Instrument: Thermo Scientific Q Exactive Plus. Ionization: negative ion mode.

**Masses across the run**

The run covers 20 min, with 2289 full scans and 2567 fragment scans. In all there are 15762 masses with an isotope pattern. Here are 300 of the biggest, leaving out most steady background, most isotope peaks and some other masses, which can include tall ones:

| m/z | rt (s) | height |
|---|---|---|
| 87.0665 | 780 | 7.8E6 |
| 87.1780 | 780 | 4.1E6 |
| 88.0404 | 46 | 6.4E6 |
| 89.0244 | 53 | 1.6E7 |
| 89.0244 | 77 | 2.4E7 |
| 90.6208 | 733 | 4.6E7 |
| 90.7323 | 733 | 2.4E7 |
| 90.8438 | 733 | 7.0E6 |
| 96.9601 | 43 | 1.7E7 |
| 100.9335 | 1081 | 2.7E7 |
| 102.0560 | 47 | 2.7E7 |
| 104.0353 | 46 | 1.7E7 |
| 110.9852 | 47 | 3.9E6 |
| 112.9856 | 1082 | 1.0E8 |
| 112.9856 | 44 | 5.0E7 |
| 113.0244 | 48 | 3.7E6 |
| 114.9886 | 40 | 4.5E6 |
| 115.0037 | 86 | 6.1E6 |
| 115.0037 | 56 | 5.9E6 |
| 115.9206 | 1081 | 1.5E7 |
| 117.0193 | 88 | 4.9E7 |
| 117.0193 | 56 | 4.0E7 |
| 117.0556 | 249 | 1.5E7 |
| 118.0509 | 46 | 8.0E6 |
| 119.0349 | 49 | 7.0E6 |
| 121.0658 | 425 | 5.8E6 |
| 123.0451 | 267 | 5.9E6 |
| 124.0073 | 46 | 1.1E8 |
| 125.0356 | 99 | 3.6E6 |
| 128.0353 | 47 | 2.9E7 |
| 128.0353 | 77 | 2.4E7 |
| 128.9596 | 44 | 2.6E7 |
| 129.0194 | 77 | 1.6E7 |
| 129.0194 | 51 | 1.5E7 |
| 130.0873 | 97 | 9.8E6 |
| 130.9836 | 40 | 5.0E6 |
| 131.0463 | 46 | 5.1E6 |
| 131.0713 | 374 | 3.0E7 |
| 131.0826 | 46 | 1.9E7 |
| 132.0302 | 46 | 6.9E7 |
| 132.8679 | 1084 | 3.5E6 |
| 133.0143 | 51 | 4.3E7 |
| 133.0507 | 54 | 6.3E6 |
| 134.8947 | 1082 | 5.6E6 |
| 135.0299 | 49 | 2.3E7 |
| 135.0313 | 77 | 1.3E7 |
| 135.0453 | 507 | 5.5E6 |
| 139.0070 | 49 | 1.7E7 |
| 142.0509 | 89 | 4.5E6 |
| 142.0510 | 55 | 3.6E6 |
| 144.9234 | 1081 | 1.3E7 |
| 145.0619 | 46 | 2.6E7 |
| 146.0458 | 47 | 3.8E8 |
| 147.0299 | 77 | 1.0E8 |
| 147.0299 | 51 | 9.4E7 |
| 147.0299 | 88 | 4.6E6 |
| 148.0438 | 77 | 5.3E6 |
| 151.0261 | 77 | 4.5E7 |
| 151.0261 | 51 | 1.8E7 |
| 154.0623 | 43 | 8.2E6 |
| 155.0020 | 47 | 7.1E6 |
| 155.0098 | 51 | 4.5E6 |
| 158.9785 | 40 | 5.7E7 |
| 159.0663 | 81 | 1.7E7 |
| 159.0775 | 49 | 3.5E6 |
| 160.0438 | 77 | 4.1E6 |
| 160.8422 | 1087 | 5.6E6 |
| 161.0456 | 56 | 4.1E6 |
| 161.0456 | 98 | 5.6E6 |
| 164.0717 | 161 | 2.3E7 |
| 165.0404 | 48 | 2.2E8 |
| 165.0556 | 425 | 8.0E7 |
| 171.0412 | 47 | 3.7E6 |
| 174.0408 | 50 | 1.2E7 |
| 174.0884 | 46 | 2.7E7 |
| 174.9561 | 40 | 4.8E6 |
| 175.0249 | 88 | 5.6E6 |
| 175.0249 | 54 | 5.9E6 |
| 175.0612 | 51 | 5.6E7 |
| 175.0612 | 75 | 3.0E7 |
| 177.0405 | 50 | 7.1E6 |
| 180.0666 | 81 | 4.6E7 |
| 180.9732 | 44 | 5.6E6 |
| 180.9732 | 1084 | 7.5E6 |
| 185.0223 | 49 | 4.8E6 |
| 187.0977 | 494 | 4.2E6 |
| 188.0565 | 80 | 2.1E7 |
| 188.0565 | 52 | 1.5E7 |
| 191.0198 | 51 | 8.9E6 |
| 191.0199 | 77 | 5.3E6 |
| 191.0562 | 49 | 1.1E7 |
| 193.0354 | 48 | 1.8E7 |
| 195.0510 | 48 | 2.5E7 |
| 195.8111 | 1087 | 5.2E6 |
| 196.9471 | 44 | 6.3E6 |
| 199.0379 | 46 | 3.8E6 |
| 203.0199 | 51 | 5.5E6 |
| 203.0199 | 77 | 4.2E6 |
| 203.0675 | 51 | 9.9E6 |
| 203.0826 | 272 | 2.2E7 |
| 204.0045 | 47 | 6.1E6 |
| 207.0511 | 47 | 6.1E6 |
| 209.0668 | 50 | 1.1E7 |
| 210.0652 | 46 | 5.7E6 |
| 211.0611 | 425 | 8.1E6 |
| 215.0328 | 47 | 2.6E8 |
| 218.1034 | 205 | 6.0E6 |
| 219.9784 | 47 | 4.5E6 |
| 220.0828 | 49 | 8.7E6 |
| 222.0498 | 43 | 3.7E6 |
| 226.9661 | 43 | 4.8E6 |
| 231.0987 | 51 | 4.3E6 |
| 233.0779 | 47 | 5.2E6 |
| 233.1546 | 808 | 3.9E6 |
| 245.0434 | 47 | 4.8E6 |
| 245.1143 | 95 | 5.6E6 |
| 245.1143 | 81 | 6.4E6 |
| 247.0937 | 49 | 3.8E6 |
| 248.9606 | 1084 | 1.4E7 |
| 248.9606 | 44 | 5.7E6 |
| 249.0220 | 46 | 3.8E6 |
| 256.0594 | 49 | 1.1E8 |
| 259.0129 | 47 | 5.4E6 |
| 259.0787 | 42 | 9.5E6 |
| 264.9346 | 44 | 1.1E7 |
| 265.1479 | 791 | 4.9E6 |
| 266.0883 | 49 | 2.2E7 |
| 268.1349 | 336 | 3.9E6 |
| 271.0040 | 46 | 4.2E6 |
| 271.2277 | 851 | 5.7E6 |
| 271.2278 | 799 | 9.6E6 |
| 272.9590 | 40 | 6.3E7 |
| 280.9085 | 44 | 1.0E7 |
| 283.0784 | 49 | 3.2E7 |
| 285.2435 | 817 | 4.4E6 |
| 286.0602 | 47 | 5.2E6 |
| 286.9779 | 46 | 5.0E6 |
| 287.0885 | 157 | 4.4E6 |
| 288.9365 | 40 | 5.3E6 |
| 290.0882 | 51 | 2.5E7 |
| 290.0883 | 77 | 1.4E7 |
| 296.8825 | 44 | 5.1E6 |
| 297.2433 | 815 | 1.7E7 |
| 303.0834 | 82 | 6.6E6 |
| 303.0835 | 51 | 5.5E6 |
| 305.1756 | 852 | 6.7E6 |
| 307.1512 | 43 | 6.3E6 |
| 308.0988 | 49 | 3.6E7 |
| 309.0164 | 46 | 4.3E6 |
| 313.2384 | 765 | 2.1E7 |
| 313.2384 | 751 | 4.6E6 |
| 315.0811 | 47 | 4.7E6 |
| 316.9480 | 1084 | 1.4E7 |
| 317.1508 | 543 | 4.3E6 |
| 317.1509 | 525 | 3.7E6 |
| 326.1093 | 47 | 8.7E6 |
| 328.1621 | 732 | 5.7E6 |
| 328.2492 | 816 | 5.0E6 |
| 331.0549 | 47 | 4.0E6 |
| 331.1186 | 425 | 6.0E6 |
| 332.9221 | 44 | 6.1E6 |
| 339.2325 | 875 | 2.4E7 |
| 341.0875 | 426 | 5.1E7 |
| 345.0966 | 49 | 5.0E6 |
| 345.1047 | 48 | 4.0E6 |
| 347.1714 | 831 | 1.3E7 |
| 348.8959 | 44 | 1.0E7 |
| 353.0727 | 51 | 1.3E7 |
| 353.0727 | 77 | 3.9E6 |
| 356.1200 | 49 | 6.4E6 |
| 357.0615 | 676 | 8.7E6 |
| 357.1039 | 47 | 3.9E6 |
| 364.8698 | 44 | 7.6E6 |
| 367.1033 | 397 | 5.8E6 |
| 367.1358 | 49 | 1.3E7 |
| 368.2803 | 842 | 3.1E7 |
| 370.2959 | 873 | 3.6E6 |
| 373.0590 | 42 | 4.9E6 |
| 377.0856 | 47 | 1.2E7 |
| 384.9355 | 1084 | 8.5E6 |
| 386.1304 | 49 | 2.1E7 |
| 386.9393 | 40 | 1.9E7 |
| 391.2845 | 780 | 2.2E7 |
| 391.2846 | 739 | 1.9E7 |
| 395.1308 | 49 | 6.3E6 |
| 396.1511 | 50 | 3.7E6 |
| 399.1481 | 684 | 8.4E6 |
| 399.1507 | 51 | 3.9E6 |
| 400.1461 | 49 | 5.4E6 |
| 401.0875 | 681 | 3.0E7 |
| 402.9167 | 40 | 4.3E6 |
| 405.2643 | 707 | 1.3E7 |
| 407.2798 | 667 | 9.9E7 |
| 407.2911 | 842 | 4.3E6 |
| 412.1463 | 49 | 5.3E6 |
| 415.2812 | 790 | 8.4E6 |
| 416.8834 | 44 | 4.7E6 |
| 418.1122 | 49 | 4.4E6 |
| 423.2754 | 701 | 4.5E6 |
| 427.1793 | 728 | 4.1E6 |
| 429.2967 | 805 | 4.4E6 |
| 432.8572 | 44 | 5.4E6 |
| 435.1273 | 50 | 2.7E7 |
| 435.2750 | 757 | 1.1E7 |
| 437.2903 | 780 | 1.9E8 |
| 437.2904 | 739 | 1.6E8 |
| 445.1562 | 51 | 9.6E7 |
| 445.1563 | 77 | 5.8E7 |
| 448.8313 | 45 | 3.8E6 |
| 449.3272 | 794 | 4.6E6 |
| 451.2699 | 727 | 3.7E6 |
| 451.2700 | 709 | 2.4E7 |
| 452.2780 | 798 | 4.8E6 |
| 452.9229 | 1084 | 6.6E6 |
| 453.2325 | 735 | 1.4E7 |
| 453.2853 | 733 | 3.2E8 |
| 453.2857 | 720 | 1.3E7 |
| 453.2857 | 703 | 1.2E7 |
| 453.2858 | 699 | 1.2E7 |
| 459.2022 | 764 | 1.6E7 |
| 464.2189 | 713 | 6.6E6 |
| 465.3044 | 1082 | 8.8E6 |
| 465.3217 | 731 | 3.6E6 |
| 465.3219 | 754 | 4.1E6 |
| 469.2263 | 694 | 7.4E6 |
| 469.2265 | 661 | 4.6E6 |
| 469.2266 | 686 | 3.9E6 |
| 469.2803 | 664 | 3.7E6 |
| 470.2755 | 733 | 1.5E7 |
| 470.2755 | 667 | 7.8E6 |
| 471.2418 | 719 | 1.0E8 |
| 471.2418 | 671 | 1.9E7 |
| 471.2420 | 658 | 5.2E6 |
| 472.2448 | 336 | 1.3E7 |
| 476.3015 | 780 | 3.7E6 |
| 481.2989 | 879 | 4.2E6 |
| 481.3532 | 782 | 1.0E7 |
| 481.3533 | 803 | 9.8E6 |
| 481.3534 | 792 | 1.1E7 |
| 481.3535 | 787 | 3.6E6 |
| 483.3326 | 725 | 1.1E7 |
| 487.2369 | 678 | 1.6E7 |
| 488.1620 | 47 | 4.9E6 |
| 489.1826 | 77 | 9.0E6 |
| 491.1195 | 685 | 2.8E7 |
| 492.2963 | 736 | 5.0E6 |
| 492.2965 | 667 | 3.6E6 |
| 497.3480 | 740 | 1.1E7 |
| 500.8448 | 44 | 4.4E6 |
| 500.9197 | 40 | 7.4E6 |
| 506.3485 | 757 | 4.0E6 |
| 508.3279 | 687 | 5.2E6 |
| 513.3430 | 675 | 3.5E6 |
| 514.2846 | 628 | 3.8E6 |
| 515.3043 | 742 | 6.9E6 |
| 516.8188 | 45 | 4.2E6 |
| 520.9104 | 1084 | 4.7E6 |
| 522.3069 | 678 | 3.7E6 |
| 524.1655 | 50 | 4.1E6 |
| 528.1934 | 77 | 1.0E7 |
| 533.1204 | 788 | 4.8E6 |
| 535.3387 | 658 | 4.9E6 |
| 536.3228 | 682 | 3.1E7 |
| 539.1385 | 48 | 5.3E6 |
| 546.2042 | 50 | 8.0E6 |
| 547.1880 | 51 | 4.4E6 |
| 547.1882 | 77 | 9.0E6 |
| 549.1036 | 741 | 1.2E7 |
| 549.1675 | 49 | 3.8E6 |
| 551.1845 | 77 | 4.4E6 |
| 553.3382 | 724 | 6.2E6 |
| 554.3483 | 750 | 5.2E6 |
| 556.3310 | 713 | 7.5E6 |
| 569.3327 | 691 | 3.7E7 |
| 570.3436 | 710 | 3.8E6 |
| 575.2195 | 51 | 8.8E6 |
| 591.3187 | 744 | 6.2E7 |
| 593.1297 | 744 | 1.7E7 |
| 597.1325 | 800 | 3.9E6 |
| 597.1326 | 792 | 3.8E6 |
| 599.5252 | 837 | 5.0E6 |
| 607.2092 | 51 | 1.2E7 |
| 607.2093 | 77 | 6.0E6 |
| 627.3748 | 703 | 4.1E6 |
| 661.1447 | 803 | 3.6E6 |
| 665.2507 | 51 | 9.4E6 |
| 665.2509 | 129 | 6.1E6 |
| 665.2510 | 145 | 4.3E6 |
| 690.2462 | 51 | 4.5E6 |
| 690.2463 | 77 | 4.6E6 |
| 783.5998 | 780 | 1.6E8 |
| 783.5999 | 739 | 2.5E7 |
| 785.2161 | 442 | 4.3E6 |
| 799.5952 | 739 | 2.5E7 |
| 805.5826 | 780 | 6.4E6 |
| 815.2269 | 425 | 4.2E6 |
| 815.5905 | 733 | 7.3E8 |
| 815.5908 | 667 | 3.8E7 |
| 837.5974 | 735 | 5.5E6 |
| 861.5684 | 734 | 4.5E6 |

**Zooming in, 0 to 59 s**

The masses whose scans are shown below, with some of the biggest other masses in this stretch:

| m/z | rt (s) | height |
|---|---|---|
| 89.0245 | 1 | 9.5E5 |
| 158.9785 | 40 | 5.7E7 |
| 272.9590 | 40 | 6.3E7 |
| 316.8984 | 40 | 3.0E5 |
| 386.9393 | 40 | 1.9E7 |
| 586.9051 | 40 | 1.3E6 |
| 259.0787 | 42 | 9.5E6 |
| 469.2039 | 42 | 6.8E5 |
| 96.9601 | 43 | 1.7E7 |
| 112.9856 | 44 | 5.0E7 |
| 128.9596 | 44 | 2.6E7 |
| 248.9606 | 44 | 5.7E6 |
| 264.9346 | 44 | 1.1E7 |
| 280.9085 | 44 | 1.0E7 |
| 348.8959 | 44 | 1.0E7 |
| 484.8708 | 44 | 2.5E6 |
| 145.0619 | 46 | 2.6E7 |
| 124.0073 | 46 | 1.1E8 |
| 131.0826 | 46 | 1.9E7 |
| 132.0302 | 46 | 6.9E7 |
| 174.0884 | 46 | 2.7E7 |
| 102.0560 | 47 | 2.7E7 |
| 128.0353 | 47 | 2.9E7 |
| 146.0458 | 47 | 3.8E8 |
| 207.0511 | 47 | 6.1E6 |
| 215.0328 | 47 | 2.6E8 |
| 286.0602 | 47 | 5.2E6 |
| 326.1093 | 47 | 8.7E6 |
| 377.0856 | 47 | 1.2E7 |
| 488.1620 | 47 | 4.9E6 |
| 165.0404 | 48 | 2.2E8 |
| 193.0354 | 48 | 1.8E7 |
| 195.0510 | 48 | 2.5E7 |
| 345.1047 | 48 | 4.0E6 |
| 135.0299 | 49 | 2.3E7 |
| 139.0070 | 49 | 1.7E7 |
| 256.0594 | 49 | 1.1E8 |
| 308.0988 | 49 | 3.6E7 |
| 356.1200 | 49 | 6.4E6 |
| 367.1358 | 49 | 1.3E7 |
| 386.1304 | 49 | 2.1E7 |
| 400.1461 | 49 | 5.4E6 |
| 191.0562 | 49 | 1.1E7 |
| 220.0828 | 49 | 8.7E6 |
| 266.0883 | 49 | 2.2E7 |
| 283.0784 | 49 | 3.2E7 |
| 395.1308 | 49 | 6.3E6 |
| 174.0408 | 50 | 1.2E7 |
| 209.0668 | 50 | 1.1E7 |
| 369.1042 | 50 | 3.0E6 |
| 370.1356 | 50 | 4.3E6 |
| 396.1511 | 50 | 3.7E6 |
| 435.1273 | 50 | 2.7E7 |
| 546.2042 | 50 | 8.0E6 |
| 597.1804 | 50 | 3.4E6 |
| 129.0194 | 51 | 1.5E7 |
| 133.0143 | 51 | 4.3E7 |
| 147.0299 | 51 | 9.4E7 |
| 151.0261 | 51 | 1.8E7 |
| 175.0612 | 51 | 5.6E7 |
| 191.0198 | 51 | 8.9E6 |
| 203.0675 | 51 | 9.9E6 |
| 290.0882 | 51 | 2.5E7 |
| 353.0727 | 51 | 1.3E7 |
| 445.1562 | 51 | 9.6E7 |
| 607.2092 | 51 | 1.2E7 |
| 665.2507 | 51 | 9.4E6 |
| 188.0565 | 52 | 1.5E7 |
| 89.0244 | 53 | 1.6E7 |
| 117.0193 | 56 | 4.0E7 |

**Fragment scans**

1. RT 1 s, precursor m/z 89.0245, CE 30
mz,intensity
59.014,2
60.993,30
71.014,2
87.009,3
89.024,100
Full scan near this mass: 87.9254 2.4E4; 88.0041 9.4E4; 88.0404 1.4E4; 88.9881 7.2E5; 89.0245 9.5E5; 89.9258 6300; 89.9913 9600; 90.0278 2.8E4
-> [M-H]- of C3H6O3; probably Dihydroxyacetone, O=C(CO)CO or a near isomer. Confidence 0.72.
Ranked candidates for C3H6O3 [M-H]-: Dihydroxyacetone, O=C(CO)CO, p=0.26 | Lactic acid, CC(O)C(=O)O, p=0.15 | 3-hydroxypropionic acid, O=C(O)CCO, p=0.07 | something else, p=0.52
Fragment ions: m/z 59.014 C2H3O2- loss of CH2O | m/z 60.993 CHO3- loss of C2H4 | m/z 71.014 C3H3O2- loss of H2O | m/z 89.024 precursor

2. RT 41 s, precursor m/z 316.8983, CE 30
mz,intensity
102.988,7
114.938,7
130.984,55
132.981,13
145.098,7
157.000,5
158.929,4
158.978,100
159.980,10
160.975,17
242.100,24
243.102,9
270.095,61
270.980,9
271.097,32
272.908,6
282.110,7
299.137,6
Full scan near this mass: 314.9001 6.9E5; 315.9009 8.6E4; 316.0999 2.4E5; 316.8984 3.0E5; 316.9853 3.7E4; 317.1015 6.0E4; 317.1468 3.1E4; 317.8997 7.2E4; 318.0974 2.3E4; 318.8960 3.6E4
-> Reads as inorganic or metal-containing ion. Confidence 0.80.

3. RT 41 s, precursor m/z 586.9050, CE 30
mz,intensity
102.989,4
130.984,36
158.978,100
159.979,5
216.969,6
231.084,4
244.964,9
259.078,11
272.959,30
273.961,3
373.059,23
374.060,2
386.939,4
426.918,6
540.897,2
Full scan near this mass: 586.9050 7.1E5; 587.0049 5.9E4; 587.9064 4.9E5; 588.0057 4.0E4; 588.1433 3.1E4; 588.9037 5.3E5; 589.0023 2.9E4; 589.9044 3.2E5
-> Reads as inorganic or metal-containing ion. Confidence 0.80.

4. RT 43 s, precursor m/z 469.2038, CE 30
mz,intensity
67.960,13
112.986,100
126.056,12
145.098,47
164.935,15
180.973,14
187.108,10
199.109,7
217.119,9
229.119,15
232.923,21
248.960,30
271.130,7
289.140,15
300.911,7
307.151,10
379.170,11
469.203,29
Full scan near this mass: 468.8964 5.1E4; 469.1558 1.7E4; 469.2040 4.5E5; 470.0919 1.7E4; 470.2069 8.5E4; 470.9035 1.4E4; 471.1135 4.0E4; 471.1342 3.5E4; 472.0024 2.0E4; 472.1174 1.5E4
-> Tentative composition C18H33N2O12-. Some main peaks are unassigned, so the spectrum may be mixed.

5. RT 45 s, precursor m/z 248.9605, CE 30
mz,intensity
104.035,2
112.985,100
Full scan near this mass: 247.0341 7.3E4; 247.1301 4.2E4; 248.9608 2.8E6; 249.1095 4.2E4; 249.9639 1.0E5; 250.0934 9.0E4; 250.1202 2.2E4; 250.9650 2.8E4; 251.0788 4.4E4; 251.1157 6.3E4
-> Reads as inorganic or metal-containing ion. This scan alone may not settle the call. Confidence 0.78.

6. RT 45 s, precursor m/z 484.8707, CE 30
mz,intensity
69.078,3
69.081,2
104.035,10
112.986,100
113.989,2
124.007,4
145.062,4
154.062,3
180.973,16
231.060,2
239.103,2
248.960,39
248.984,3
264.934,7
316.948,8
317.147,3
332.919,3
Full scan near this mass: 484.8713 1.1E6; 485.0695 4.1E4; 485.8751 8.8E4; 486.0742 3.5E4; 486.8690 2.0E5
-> Likely salt cluster ion: C7H7O14Na4K2-. Confidence 0.78.

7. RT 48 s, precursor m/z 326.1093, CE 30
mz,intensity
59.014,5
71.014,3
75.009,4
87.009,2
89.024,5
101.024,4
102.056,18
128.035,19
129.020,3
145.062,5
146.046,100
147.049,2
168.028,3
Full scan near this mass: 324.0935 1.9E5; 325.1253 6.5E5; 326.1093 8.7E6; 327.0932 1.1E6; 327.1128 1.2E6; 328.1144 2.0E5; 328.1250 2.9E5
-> Composition C11H20NO10-; not identified further. Another ion of the same compound would help confirm this. Confidence 0.96.
Fragment ions: m/z 59.014 C2H3O2- | m/z 75.009 C2H3O3- | m/z 89.024 C3H5O3- | m/z 102.056 C4H8NO2- | m/z 128.035 C5H6NO3- loss of C6H14O7 | m/z 146.046 C5H8NO4- loss of C6H12O6

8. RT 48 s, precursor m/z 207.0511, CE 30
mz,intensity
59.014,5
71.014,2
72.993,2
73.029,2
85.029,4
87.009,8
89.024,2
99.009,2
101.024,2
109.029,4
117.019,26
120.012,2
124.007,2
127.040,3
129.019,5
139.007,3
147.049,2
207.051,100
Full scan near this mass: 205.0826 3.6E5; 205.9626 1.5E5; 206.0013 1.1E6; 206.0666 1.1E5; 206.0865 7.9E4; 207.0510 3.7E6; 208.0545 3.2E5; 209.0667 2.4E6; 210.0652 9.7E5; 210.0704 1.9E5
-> Composition C7H11O7-; not identified further. Confidence 1.00.
Fragment ions: m/z 59.014 C2H3O2- loss of C5H8O5 | m/z 71.014 C3H3O2- loss of C4H8O5 | m/z 72.993 C2HO3- loss of C5H10O4 | m/z 73.029 C3H5O2- loss of C4H6O5 | m/z 85.029 C4H5O2- loss of C3H6O5 | m/z 87.009 C3H3O3- loss of C4H8O4 | m/z 89.024 C3H5O3- loss of C4H6O4 | m/z 99.009 C4H3O3- loss of C3H8O4 | m/z 101.024 C4H5O3- loss of C3H6O4 | m/z 109.029 C6H5O2- | m/z 117.019 C4H5O4- loss of C3H6O3 | m/z 127.040 C6H7O3- loss of CH4O4 | m/z 129.019 C5H5O4- loss of C2H6O3 | m/z 207.051 precursor

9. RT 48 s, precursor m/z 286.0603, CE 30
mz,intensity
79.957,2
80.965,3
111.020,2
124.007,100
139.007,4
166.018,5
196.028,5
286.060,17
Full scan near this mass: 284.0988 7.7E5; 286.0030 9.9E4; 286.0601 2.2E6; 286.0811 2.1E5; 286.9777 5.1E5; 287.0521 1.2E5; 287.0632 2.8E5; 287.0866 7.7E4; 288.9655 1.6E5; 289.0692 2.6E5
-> C8H16NO8S-; most likely C8H17NO8S as [M-H]-. No structure assigned. Confidence 0.99.
Fragment ions: m/z 124.007 C2H6NO3S- loss of C6H10O5 | m/z 139.007 C3H7O4S- loss of C5H9NO4 | m/z 166.018 C4H8NO4S- loss of C4H8O4 | m/z 196.028 C5H10NO5S- loss of C3H6O3 | m/z 286.060 precursor

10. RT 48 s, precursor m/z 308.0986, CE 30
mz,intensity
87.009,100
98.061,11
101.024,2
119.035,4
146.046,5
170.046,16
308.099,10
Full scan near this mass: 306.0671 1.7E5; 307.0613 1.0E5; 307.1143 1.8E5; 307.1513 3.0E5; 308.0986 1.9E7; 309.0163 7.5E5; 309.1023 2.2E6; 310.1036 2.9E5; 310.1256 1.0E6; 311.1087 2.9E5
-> Neutral formula C11H19NO9 ([M-H]-); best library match N-acetylneuraminate, SMILES CC(=O)NC1C(O)CC(O)(C(=O)O)OC1C(O)C(O)CO. Ambiguous: Aceneuramic acid (CC(=O)NC(C(O)CC(=O)C(=O)O)C(O)C(O)C(O)CO) fits too.
Fragment ions: m/z 87.009 C3H3O3- | m/z 98.061 C5H8NO- | m/z 101.024 C4H5O3- | m/z 119.035 C4H7O4- loss of C7H11NO5 | m/z 170.046 C7H8NO4- loss of C4H10O5 | m/z 308.099 precursor

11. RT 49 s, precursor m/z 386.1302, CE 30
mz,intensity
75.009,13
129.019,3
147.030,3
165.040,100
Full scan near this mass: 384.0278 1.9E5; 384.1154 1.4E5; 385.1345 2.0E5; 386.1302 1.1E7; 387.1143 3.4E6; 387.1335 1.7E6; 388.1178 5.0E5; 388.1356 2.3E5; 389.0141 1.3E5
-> Tentative composition C13H24NO12-. Another ion of the same compound would help confirm this. Confidence 0.71.
Fragment ions: m/z 75.009 C2H3O3- | m/z 165.040 C5H9O6-

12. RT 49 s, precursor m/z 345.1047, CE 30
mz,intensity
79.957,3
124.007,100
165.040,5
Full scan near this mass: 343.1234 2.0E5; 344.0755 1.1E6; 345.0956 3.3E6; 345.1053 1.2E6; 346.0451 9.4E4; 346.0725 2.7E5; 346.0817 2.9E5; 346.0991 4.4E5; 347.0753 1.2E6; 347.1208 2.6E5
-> Tentative composition C11H21O12-. Another ion of the same compound would help confirm this. Some main peaks are unassigned, so the spectrum may be mixed. The spectrum may be mixed.

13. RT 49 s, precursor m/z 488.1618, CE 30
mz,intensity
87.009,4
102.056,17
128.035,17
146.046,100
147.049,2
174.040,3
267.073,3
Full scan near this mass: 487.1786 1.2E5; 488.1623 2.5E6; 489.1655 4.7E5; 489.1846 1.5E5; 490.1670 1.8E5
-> Composition C17H30NO15-; not identified further. Another ion of the same compound would help confirm this. Confidence 0.91.
Fragment ions: m/z 102.056 C4H8NO2- | m/z 128.035 C5H6NO3- | m/z 146.046 C5H8NO4-

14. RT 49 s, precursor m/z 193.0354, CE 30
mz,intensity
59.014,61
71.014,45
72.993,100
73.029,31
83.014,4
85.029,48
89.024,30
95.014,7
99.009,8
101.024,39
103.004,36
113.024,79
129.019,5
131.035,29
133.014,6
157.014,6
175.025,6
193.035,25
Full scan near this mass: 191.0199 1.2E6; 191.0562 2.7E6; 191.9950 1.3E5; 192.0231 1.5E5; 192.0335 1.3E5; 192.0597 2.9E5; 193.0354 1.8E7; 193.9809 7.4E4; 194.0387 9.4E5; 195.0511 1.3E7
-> Composition C6H9O7-; not identified further. Confidence 1.00.
Fragment ions: m/z 59.014 C2H3O2- loss of C4H6O5 | m/z 71.014 C3H3O2- loss of C3H6O5 | m/z 72.993 C2HO3- loss of C4H8O4 | m/z 73.029 C3H5O2- loss of C3H4O5 | m/z 83.014 C4H3O2- loss of C2H6O5 | m/z 85.029 C4H5O2- loss of C2H4O5 | m/z 89.024 C3H5O3- loss of C3H4O4 | m/z 95.014 C5H3O2- | m/z 99.009 C4H3O3- loss of C2H6O4 | m/z 101.024 C4H5O3- loss of C2H4O4 | m/z 103.004 C3H3O4- loss of C3H6O3 | m/z 113.024 C5H5O3- loss of CH4O4 | m/z 129.019 C5H5O4- loss of CH2O2 + H2O | m/z 131.035 C5H7O4- loss of CH2O3 | m/z 133.014 C4H5O5- loss of C2H4O2 | m/z 157.014 C6H5O5- loss of 2 H2O | m/z 175.025 C6H7O6- loss of H2O | m/z 193.035 precursor

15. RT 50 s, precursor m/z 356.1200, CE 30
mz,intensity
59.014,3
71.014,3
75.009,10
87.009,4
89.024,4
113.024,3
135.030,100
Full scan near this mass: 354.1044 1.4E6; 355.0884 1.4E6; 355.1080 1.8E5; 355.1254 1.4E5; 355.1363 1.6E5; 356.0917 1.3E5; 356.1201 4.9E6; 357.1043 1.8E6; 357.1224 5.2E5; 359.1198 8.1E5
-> Tentative composition C12H22NO11-. Another ion of the same compound would help confirm this. Confidence 0.69.
Fragment ions: m/z 75.009 C2H3O3- | m/z 87.009 C3H3O3- | m/z 89.024 C3H5O3- | m/z 135.030 C4H7O5-

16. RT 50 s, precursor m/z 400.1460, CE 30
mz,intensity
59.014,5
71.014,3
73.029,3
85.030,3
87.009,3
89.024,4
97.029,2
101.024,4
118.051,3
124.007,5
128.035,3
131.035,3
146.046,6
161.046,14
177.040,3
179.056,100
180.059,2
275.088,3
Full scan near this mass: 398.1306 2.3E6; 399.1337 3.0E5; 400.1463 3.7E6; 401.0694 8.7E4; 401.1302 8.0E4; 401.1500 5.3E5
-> Tentative composition C14H26NO12-. Confidence 0.68.
Fragment ions: m/z 59.014 C2H3O2- | m/z 101.024 C4H5O3- | m/z 146.046 C5H8NO4- | m/z 161.046 C6H9O5- | m/z 179.056 C6H11O6-

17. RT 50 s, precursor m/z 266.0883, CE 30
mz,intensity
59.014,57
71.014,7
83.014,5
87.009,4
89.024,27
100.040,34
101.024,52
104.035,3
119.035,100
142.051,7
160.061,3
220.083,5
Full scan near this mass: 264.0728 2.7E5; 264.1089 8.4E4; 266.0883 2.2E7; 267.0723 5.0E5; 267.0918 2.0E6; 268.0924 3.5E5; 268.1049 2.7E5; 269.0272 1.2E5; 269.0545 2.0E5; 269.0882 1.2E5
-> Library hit: N-acetylglucosamine; C8H15NO6; [M+HCOO]-; CC(O)=NC1C(O)OC(CO)C(O)C1O. The isomer N-Acetyl-D-Mannosamine (CC(O)=NC(C=O)C(O)C(O)C(O)CO) fits about as well.
Fragment ions: m/z 59.014 C2H3O2- | m/z 71.014 C3H3O2- loss of C6H13NO6 | m/z 83.014 C4H3O2- loss of C5H13NO6 | m/z 89.024 C3H5O3- loss of C6H11NO5 | m/z 100.040 C4H6NO2- loss of C5H10O6 | m/z 101.024 C4H5O3- loss of C5H11NO5 | m/z 119.035 C4H7O4- loss of C5H9NO4 | m/z 142.051 C6H8NO3- loss of C3H8O5 | m/z 160.061 C6H10NO4- loss of C3H6O4 | m/z 220.083 C8H14NO6- loss of CH2O2

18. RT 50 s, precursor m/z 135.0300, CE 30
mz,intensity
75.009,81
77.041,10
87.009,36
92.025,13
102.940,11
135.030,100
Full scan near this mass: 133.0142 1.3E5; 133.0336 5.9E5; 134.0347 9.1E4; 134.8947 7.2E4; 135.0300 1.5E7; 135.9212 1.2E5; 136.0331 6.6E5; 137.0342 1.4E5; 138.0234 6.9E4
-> Composition C4H7O5-; not identified further. Confidence 1.00.
Fragment ions: m/z 75.009 C2H3O3- loss of C2H4O2 | m/z 87.009 C3H3O3- loss of CH4O2 | m/z 135.030 precursor

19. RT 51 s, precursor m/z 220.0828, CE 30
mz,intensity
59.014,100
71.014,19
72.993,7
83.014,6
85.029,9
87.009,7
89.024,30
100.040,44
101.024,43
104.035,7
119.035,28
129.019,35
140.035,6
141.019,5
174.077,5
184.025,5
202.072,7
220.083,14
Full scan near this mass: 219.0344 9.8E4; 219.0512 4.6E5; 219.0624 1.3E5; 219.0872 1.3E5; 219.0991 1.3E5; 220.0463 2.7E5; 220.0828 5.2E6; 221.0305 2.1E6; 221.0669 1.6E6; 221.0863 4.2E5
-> Comes out with scan 17, and the two masses fit one molecule, C8H15NO6, as [M+HCOO]- there and [M-H]- here. Tentative: N-acetylglucosamine (C8H15NO6, [M-H]-), CC(O)=NC1C(O)OC(CO)C(O)C1O, or a close isomer. Could also be N-Acetyl-D-Mannosamine (CC(O)=NC(C=O)C(O)C(O)C(O)CO).
Fragment ions: m/z 59.014 C2H3O2- loss of C6H11NO4 | m/z 71.014 C3H3O2- loss of C5H11NO4 | m/z 72.993 C2HO3- loss of C6H13NO3 | m/z 83.014 C4H3O2- loss of C4H11NO4 | m/z 89.024 C3H5O3- loss of C5H9NO3 | m/z 100.040 C4H6NO2- loss of C4H8O4 | m/z 101.024 C4H5O3- loss of C4H9NO3 | m/z 119.035 C4H7O4- loss of C4H7NO2 | m/z 220.083 precursor

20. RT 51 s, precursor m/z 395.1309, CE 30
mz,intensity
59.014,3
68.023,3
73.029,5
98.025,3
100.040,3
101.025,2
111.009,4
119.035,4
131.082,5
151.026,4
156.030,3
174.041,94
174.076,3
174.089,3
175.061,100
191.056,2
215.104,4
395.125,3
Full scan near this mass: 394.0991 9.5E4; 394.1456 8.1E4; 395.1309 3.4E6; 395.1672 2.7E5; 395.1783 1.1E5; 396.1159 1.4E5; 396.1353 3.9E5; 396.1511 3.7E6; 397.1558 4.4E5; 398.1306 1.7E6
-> Tentative composition C14H23N2O11-. Confidence 0.85.
Fragment ions: m/z 73.029 C3H5O2- | m/z 111.009 C5H3O3- | m/z 119.035 C4H7O4- | m/z 131.082 C5H11N2O2- | m/z 174.041 C6H8NO5- | m/z 175.061 C7H11O5-

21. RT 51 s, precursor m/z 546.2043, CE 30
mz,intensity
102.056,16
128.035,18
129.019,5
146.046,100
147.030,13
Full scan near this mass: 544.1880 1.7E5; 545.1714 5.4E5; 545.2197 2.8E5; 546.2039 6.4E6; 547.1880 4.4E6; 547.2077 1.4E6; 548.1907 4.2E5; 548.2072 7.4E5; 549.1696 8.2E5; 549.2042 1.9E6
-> No formula scored well. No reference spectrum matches.

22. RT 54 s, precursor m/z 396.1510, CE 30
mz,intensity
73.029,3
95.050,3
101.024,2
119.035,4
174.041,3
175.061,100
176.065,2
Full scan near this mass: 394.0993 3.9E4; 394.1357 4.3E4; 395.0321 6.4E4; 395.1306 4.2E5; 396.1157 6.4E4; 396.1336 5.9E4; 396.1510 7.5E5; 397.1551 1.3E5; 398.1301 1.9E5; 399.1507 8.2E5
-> Tentative composition C15H26NO11-. Confidence 0.63.
Fragment ions: m/z 175.061 C7H11O5-

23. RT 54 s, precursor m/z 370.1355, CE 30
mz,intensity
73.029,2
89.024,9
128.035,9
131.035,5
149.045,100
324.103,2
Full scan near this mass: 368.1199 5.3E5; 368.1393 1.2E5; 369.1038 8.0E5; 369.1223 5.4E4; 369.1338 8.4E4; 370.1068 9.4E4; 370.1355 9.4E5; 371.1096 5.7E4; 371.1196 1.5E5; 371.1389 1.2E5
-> Tentative composition C13H24NO11-. Another ion of the same compound would help confirm this. Confidence 0.73.
Fragment ions: m/z 89.024 C3H5O3- | m/z 128.035 C5H6NO3- | m/z 131.035 C5H7O4- | m/z 149.045 C5H9O5-

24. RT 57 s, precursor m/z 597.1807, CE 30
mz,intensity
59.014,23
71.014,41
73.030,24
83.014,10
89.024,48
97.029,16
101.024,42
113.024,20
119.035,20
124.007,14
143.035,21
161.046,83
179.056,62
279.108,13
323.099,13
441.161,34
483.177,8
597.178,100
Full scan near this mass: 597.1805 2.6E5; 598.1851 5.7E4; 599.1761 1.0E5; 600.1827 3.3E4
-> C21H38ClO17-; most likely C21H38O17 as [M+Cl]-. No structure assigned. Another ion of the same compound would help confirm this. Confidence 0.90.
Fragment ions: m/z 59.014 C2H3O2- | m/z 71.014 C3H3O2- | m/z 73.030 C3H5O2- | m/z 83.014 C4H3O2- | m/z 89.024 C3H5O3- | m/z 97.029 C5H5O2- | m/z 101.024 C4H5O3- | m/z 113.024 C5H5O3- | m/z 119.035 C4H7O4- | m/z 143.035 C6H7O4- | m/z 161.046 C6H9O5- | m/z 179.056 C6H11O6- | m/z 279.108 C11H19O8- | m/z 323.099 C12H19O10- | m/z 441.161 C17H29O13- loss of C4H9ClO4 | m/z 597.178 precursor

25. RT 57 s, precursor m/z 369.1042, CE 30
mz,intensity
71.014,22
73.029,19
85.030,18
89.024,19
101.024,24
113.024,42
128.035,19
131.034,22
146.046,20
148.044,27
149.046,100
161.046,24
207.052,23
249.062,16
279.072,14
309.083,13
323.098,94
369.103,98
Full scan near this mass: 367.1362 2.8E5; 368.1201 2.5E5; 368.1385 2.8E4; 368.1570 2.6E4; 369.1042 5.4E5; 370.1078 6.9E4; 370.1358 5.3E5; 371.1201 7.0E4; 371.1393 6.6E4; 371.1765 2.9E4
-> Composition C13H21O12-; not identified further. Confidence 0.99.
Fragment ions: m/z 71.014 C3H3O2- | m/z 73.029 C3H5O2- | m/z 85.030 C4H5O2- | m/z 89.024 C3H5O3- | m/z 101.024 C4H5O3- | m/z 113.024 C5H5O3- | m/z 131.034 C5H7O4- | m/z 149.046 C5H9O5- | m/z 161.046 C6H9O5- | m/z 207.052 C7H11O7- loss of C6H10O5 | m/z 279.072 C10H15O9- loss of C3H6O3 | m/z 309.083 C11H17O10- loss of C2H4O2 | m/z 323.098 C12H19O10- loss of CH2O2 | m/z 369.103 precursor

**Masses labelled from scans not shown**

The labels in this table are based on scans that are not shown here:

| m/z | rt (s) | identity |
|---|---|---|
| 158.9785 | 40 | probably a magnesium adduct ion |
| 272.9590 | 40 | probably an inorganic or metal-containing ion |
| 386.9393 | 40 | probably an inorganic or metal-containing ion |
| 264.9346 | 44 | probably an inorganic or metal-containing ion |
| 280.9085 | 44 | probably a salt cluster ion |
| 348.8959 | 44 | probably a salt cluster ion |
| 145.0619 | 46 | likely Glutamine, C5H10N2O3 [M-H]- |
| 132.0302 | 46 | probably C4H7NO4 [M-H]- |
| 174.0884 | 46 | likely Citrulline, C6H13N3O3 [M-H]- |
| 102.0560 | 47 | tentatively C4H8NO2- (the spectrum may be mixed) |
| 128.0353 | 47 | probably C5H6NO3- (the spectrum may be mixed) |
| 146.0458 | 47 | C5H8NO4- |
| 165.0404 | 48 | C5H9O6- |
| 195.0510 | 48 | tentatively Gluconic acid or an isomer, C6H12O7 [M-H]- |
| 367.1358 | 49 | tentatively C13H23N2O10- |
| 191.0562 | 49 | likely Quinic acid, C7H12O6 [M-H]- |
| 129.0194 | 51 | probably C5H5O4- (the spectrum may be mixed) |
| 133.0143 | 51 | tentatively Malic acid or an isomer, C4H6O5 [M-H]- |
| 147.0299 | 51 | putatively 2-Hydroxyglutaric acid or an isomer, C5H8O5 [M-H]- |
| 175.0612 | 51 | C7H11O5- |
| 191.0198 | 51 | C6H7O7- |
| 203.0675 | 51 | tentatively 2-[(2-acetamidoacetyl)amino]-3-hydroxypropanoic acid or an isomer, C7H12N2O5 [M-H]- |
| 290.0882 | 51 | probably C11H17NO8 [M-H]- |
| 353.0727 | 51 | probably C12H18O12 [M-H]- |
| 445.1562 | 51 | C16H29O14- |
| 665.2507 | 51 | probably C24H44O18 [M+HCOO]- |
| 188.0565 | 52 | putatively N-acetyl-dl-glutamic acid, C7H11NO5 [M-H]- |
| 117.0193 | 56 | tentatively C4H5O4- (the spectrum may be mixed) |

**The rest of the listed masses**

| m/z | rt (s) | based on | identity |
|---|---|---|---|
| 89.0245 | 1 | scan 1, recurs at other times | likely Dihydroxyacetone or an isomer, C3H6O3 [M-H]- (perhaps background, or a peak's tail) |
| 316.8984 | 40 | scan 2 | probably an inorganic or metal-containing ion |
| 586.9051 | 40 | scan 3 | probably an inorganic or metal-containing ion |
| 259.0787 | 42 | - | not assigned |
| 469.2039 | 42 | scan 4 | tentatively C18H33N2O12- (the spectrum may be mixed) |
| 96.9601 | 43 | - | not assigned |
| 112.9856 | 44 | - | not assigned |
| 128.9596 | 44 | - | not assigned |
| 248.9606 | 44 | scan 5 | probably an inorganic or metal-containing ion |
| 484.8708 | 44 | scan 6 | probably a salt cluster ion |
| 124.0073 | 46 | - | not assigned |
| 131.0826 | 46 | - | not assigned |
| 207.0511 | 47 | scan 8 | C7H11O7- |
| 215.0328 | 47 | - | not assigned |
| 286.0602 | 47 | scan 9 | probably C8H17NO8S [M-H]- |
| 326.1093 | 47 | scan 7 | probably C11H20NO10- |
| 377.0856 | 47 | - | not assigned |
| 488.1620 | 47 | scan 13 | probably C17H30NO15- |
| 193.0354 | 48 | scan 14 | C6H9O7- |
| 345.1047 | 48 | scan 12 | tentatively C11H21O12- (the spectrum may be mixed) |
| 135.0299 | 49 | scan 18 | C4H7O5- |
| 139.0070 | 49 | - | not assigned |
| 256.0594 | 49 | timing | probably [M+Cl]- of the molecule that gives 266.0883 (putatively N-acetylglucosamine or an isomer) |
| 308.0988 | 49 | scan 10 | putatively N-acetylneuraminate or an isomer, C11H19NO9 [M-H]- |
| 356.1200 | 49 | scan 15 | tentatively C12H22NO11- |
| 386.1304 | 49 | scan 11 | tentatively C13H24NO12- |
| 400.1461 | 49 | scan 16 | tentatively C14H26NO12- |
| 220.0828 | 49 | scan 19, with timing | probably [M-H]- of the molecule that gives 266.0883 (putatively N-acetylglucosamine or an isomer) |
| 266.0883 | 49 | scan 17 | putatively N-acetylglucosamine or an isomer, C8H15NO6 [M+HCOO]- |
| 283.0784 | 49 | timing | probably [M+NO3]- of the molecule that gives 266.0883 (putatively N-acetylglucosamine or an isomer) |
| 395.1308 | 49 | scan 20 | tentatively C14H23N2O11- |
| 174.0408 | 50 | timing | probably an in-source fragment of the molecule that gives 395.1308 (tentatively C14H23N2O11-) |
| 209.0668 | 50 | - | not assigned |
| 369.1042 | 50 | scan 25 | C13H21O12- |
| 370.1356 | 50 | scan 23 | tentatively C13H24NO11- |
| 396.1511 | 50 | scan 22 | tentatively C15H26NO11- |
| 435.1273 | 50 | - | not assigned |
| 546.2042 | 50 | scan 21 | not assigned |
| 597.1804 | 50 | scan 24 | probably C21H38O17 [M+Cl]- |
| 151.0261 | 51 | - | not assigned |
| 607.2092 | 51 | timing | probably [M+HCOO]- of the molecule that gives 597.1804 (C21H38O17) |
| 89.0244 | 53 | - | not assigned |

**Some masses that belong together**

- At 49 s, 4 masses probably come from one molecule, putatively N-acetylglucosamine or an isomer (C8H15NO6): 266.0883 [M+HCOO]-, 220.0828 [M-H]-, 256.0594 [M+Cl]- and 283.0784 [M+NO3]-.
- At 50 s, 2 masses probably come from one molecule, C21H38O17: 597.1804 [M+Cl]- and 607.2092 [M+HCOO]-.